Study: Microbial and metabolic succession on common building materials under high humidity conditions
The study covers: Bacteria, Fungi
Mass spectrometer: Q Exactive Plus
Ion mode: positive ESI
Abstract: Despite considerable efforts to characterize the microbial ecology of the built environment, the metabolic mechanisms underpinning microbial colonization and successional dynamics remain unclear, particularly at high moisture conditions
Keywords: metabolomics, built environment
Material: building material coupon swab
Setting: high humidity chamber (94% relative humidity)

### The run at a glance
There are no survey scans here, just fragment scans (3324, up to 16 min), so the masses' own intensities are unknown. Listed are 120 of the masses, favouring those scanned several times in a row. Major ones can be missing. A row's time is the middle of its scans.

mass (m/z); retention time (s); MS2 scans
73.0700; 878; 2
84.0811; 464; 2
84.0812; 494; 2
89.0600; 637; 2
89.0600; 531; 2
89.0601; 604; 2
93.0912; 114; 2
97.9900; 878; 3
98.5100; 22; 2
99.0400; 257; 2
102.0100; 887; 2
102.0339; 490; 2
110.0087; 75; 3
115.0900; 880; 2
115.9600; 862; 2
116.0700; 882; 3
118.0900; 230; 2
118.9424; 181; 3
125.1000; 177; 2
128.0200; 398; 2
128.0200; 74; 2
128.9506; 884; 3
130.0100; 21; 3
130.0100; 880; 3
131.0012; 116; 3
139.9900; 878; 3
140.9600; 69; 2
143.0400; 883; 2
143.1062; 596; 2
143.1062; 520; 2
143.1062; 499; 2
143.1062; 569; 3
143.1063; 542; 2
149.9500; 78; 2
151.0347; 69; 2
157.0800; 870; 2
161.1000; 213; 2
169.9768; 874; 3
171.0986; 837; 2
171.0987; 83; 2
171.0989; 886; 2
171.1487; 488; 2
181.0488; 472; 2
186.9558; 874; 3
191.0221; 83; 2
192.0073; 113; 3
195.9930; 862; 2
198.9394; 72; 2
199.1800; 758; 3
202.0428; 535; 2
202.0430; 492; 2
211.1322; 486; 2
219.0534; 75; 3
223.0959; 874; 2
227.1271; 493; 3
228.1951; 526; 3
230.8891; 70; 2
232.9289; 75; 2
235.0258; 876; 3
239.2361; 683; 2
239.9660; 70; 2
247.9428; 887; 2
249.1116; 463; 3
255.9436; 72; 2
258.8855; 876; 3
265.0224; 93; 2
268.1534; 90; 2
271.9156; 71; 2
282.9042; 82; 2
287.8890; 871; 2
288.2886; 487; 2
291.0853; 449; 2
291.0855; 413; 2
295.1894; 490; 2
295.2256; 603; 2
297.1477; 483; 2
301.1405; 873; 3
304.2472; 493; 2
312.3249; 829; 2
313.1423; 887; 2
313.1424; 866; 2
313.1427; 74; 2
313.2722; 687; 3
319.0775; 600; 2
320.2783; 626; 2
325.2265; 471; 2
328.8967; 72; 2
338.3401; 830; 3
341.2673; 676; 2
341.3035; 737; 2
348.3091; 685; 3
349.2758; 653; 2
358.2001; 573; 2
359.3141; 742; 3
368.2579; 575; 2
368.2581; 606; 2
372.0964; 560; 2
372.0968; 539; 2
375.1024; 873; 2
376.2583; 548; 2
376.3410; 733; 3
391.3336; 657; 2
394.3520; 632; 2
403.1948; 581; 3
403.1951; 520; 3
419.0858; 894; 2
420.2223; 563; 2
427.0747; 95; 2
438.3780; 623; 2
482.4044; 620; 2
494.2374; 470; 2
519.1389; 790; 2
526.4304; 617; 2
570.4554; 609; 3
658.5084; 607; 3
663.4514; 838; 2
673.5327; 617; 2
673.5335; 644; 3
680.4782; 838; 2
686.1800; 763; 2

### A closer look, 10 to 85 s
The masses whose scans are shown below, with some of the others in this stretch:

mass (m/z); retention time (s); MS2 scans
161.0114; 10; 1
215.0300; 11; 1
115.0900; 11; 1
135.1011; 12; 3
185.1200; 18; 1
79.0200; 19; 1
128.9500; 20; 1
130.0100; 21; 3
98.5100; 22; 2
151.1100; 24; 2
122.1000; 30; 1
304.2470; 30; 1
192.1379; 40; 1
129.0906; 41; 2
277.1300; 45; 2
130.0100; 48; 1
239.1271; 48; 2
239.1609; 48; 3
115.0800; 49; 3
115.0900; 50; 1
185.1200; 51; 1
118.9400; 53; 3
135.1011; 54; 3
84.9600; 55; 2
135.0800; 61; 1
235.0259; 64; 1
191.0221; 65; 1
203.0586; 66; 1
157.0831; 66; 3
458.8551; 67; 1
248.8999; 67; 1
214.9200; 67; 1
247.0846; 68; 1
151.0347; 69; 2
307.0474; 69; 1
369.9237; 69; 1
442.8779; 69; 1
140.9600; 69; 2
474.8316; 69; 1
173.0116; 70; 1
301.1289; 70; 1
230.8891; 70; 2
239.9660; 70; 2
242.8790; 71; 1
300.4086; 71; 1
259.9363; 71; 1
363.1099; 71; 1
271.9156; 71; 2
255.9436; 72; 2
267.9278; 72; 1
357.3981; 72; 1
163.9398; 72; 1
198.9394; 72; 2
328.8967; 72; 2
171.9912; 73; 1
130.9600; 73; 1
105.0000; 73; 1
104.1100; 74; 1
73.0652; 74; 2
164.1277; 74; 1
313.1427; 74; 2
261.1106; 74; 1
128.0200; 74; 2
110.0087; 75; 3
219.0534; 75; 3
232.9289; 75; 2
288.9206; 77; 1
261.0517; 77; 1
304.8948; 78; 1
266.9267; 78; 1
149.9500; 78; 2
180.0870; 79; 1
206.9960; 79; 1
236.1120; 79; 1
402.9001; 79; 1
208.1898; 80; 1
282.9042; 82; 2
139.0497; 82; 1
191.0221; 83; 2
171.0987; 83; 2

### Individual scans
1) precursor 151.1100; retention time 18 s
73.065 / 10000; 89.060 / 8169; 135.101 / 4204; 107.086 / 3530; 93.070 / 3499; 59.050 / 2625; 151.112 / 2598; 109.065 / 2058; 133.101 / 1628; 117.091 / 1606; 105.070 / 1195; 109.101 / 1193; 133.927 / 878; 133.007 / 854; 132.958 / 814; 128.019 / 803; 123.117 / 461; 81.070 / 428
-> The ion is C10H15O+. Confidence 0.92.
Peak formulas, by exact mass: 59.050 C3H7O+ (C7H8 lost) | 73.065 C4H9O+ (C6H6 lost) | 81.070 C6H9+ (C4H6O lost) | 93.070 C7H9+ (C3H6O lost) | 105.070 C8H9+ (C2H6O lost) | 107.086 C8H11+ (C2H4O lost) | 109.065 C7H9O+ (C3H6 lost) | 109.101 C8H13+ (C2H2O lost) | 123.117 C9H15+ (CO lost) | 133.101 C10H13+ (H2O lost) | 151.112 precursor

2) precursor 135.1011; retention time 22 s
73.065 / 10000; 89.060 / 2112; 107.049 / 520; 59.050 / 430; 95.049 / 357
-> The ion is C6H15O3+. Confidence 1.00.
Peak formulas, by exact mass: 59.050 C3H7O+ (C3H8O2 lost) | 73.065 C4H9O+ (C2H6O2 lost) | 89.060 C4H9O2+ (C2H6O lost)

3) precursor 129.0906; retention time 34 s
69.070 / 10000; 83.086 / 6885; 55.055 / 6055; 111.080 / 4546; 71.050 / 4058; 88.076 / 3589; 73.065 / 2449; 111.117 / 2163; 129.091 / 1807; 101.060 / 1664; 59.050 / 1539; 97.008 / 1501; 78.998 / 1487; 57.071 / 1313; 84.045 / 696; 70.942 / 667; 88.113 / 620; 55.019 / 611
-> C7H13O2+; most likely C7H12O2 as [M+H]+. No structure assigned. Confidence 0.92.
Peak formulas, by exact mass: 55.019 C3H3O+ (C4H10O lost) | 55.055 C4H7+ (C3H6O2 lost) | 57.071 C4H9+ (C3H4O2 lost) | 59.050 C3H7O+ (C4H6O lost) | 69.070 C5H9+ (C2H4O2 lost) | 71.050 C4H7O+ (C3H6O lost) | 73.065 C4H9O+ (C3H4O lost) | 83.086 C6H11+ (CH2O2 lost) | 101.060 C5H9O2+ (C2H4 lost) | 111.080 C7H11O+ (H2O lost) | 129.091 precursor

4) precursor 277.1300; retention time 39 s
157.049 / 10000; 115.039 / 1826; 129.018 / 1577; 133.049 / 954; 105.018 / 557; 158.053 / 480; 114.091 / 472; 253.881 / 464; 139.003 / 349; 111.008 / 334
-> Putatively Triethyl citrate (C12H20O7, [M+H]+): CCOC(=O)CC(O)(CC(=O)OCC)C(=O)OCC. Belongs to Organic acids and derivatives > Carboxylic acids and derivatives.
Peak formulas, by exact mass: 105.018 C3H5O4+ | 111.008 C5H3O3+ | 115.039 C5H7O3+ | 129.018 C5H5O4+ | 133.049 C5H9O4+ | 157.049 C7H9O4+

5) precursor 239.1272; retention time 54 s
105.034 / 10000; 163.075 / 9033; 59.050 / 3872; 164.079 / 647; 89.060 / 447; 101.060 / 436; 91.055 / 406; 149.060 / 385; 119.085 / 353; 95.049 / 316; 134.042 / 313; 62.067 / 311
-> C13H19O4+; most likely C13H18O4 as [M+H]+. No structure assigned. Confidence 0.99.
Structure candidates for C13H18O4 [M+H]+, most likely first: 14% 2-[2-(2-methoxyethoxy)ethoxy]-1-phenylethanone, COCCOCCOCC(=O)c1ccccc1 | 9% 1-(2-hydroxypropoxy)propan-2-yl benzoate, CC(O)COCC(C)OC(=O)c1ccccc1 | 77% other
Peak formulas, by exact mass: 59.050 C3H7O+ | 89.060 C4H9O2+ | 91.055 C7H7+ | 101.060 C5H9O2+ | 105.034 C7H5O+ | 163.075 C10H11O2+ (C3H8O2 lost)

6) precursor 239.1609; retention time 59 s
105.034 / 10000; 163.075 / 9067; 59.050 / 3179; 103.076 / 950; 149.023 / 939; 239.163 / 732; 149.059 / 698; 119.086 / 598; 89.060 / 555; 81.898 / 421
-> Tentative composition C12H24NaO3+. Another ion of the same compound would help confirm this.

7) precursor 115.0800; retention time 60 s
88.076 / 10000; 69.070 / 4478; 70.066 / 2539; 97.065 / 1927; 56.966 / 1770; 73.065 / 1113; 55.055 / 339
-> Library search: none. Formula: undetermined.

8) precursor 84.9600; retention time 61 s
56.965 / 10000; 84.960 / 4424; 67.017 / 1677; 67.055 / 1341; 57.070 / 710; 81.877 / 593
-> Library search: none. Formula: undetermined. Mass differences fit CO to 56.965.

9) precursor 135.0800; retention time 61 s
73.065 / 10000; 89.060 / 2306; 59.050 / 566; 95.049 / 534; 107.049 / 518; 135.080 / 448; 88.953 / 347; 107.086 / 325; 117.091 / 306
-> The ion is C9H11O+.

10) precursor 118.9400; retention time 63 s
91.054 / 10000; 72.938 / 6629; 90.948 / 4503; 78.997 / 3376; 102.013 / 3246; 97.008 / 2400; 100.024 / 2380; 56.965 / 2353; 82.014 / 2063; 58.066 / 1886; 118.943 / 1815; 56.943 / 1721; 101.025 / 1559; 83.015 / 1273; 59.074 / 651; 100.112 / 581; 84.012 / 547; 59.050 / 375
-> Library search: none. Formula: undetermined.

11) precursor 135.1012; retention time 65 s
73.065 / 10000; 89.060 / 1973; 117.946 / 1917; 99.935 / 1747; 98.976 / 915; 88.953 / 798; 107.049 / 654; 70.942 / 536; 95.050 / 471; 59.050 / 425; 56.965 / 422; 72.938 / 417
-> [M+H]+ of C6H14O3, probably 2-(2-Ethoxyethoxy)ethanol, CCOCCOCCO. Confidence 0.78. Likely class: Organooxygen compounds.
Structure candidates for C6H14O3 [M+H]+, most likely first: 78% 2-(2-Ethoxyethoxy)ethanol, CCOCCOCCO | 22% other
Peak formulas, by exact mass: 59.050 C3H7O+ (C3H8O2 lost) | 73.065 C4H9O+ (C2H6O2 lost) | 89.060 C4H9O2+ (C2H6O lost)

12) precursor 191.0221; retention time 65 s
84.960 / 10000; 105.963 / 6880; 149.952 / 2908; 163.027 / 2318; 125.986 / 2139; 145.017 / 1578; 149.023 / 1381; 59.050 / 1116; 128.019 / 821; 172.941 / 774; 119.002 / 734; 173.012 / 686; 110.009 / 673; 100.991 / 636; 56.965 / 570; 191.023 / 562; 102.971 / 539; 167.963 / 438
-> Reads as calcium adduct ion (CaC5H11O5+). Confidence 0.63.

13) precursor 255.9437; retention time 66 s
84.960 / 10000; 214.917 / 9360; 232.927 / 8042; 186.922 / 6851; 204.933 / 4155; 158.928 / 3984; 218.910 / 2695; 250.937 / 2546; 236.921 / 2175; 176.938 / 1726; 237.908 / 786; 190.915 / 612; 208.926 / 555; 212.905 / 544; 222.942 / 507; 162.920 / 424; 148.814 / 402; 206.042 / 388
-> Reads as inorganic or metal-containing ion. Confidence 0.80.

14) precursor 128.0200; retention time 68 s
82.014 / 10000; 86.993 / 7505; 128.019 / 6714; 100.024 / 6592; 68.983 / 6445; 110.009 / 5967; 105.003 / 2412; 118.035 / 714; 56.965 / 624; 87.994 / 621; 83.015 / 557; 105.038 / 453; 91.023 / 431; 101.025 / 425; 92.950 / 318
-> Reads as magnesium adduct ion (MgC3H6NO3+). Confidence 0.56.

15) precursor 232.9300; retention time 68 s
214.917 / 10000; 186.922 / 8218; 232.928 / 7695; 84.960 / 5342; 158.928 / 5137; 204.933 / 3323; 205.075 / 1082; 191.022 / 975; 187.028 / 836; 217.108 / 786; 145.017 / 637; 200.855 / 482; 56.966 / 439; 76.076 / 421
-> Reads as inorganic or metal-containing ion. Confidence 0.80.

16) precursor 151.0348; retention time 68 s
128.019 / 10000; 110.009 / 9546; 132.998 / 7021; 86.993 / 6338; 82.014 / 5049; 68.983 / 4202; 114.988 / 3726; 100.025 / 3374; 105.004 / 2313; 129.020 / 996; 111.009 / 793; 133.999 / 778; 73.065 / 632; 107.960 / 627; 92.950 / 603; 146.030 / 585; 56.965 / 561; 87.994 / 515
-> Reads as magnesium adduct ion (MgC5H7N2O2+). A better scan would help confirm this. Confidence 0.73.

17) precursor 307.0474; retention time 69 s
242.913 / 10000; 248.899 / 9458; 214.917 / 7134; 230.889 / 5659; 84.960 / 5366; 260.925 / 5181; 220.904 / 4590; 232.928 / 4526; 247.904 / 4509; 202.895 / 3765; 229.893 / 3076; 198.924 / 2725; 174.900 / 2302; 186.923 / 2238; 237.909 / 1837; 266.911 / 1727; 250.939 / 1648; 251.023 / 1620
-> Reads as inorganic or metal-containing ion. Confidence 0.80.

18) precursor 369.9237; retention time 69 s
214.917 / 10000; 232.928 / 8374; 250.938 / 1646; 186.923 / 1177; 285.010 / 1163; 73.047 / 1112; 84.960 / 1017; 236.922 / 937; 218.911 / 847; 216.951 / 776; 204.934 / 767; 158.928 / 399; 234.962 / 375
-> Reads as inorganic or metal-containing ion. Confidence 0.80.

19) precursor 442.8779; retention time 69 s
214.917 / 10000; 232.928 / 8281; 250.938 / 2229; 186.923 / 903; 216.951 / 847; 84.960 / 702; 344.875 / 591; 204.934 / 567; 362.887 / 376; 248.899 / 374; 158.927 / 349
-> Reads as inorganic or metal-containing ion. Confidence 0.80.

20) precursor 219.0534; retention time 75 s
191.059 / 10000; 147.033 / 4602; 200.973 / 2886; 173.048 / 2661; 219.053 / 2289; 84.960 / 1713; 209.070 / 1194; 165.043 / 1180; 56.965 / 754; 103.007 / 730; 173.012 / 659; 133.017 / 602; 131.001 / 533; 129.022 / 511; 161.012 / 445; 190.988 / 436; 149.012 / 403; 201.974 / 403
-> Reads as calcium adduct ion (CaC8H14NO2Na+). Confidence 0.74.

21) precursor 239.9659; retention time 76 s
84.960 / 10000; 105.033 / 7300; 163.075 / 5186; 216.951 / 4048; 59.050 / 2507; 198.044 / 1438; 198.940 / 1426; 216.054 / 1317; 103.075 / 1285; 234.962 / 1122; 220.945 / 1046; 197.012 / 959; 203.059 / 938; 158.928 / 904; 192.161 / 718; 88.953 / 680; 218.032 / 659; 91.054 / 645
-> Reads as inorganic or metal-containing ion. A better scan would help confirm this. Confidence 0.78.

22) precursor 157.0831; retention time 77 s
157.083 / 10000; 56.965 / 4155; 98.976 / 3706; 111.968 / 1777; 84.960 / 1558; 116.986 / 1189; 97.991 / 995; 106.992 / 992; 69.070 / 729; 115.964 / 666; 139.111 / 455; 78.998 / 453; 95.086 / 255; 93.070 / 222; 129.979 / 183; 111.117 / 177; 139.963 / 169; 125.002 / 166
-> Tentative composition C6H14NaO3+. A better scan would help confirm this. Some main peaks are unassigned, so the spectrum may be mixed.

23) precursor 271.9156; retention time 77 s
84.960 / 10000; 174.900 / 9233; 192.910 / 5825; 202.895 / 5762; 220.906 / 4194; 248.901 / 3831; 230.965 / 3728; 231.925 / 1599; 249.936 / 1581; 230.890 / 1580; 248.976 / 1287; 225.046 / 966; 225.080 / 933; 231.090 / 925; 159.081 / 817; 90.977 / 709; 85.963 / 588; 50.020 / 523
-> Reads as inorganic or metal-containing ion. Confidence 0.80.

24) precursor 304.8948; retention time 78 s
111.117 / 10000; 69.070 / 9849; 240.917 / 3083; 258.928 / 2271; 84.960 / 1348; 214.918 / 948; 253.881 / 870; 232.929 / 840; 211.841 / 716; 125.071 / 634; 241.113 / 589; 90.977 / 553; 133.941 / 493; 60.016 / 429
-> Reads as inorganic or metal-containing ion. A better scan would help confirm this. Confidence 0.78.

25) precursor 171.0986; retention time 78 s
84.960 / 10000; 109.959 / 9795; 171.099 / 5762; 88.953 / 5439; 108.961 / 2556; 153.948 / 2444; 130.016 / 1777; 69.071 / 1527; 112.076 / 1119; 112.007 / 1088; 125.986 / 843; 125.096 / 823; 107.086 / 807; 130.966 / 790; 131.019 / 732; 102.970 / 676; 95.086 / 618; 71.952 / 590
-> Tentative composition C7H16NaO3+. Another ion of the same compound would help confirm this. Some main peaks are unassigned, so the spectrum may be mixed.

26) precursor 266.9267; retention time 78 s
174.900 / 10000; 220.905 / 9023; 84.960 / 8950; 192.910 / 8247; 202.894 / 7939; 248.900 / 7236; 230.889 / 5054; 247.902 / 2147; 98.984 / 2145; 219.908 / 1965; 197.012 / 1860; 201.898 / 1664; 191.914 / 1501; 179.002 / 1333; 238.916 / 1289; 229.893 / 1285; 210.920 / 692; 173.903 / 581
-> Reads as inorganic or metal-containing ion. Confidence 0.80.

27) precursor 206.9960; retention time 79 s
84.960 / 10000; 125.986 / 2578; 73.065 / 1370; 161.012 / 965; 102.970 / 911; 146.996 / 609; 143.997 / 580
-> Reads as metal adduct ion. Confidence 0.66.

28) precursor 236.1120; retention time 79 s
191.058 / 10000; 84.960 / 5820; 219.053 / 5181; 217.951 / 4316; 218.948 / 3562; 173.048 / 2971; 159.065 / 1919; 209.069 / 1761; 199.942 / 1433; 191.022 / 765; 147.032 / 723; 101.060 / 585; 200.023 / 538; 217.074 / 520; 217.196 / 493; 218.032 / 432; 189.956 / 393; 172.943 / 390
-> C9H18NO6+; most likely C9H14O6 as [M+NH4]+. No structure assigned. Some main peaks are unassigned, so the spectrum may be mixed.

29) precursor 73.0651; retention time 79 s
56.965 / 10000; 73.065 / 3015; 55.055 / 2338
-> Tentative composition C4H9O+. May be an in-source fragment. Some main peaks are unassigned, so the spectrum may be mixed.

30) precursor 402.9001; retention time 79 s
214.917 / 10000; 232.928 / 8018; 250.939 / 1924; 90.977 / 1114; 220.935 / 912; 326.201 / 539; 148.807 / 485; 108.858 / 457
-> Reads as inorganic or metal-containing ion. Confidence 0.80.

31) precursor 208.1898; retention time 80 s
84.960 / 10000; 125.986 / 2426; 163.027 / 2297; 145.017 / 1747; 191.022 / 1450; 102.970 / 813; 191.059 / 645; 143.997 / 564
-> Tentative composition C10H26NO3+. A better scan would help confirm this. Some main peaks are unassigned, so the spectrum may be mixed.

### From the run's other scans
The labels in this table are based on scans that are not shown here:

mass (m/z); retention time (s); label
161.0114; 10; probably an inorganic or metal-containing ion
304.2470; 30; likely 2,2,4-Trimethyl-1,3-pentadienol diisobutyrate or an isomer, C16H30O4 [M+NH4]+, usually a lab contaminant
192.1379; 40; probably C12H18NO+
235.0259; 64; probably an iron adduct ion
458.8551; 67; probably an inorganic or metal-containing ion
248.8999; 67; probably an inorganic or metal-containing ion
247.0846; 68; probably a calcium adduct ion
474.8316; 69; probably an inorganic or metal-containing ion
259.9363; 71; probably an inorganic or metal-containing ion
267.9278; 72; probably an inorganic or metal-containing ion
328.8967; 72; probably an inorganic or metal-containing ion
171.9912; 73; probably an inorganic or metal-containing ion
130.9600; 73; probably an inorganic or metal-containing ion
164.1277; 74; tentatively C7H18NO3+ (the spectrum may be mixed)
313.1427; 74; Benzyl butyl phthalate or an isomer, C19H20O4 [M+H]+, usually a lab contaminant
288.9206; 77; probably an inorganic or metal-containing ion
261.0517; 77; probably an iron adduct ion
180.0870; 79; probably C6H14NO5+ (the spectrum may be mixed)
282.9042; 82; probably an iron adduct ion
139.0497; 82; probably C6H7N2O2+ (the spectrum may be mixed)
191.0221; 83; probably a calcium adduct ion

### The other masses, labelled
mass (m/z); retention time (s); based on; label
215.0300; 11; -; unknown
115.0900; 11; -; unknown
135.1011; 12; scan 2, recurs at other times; C6H15O3+ (perhaps background, or a peak's tail)
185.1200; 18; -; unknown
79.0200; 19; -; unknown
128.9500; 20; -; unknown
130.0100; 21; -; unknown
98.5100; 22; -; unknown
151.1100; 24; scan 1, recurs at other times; C10H15O+ (perhaps background, or a peak's tail)
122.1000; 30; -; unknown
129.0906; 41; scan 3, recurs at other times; probably C7H12O2 [M+H]+ (perhaps background, or a peak's tail)
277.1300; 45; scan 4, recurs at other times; putatively Triethyl citrate, C12H20O7 [M+H]+, usually a lab contaminant (perhaps background, or a peak's tail)
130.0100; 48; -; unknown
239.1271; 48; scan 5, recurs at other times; probably C13H18O4 [M+H]+ (perhaps background, or a peak's tail)
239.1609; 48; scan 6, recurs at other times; tentatively C12H24NaO3+ (perhaps background, or a peak's tail)
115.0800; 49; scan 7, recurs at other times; unknown (perhaps background, or a peak's tail)
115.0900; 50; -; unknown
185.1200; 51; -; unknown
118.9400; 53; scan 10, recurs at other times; unknown (perhaps background, or a peak's tail)
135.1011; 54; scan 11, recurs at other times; likely 2-(2-Ethoxyethoxy)ethanol, C6H14O3 [M+H]+, usually a lab contaminant (perhaps background, or a peak's tail)
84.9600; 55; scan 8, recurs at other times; unknown (perhaps background, or a peak's tail)
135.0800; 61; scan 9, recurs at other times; probably C9H11O+ (perhaps background, or a peak's tail)
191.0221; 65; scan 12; probably a calcium adduct ion
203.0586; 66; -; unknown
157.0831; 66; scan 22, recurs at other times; tentatively C6H14NaO3+ (the spectrum may be mixed) (perhaps background, or a peak's tail)
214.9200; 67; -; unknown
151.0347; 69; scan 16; probably a magnesium adduct ion
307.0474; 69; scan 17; probably an inorganic or metal-containing ion
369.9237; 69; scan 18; probably an inorganic or metal-containing ion
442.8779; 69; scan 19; probably an inorganic or metal-containing ion
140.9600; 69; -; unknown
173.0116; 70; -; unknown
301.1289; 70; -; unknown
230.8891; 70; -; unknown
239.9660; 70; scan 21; probably an inorganic or metal-containing ion
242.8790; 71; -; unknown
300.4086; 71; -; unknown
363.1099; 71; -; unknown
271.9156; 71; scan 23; probably an inorganic or metal-containing ion
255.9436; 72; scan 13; probably an inorganic or metal-containing ion
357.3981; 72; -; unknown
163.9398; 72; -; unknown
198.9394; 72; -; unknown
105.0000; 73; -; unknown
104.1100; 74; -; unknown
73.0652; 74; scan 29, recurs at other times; tentatively C4H9O+ (the spectrum may be mixed) (perhaps background, or a peak's tail)
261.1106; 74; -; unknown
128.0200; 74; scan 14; probably a magnesium adduct ion
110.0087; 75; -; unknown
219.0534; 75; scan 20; probably a calcium adduct ion
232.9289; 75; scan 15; probably an inorganic or metal-containing ion
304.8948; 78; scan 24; probably an inorganic or metal-containing ion
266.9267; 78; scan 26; probably an inorganic or metal-containing ion
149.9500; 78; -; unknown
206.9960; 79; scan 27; probably a metal adduct ion
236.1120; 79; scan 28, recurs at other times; probably C9H14O6 [M+NH4]+ (the spectrum may be mixed) (perhaps background, or a peak's tail)
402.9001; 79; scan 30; probably an inorganic or metal-containing ion
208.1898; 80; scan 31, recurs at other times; tentatively C10H26NO3+ (the spectrum may be mixed) (perhaps background, or a peak's tail)
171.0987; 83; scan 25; tentatively C7H16NaO3+ (the spectrum may be mixed)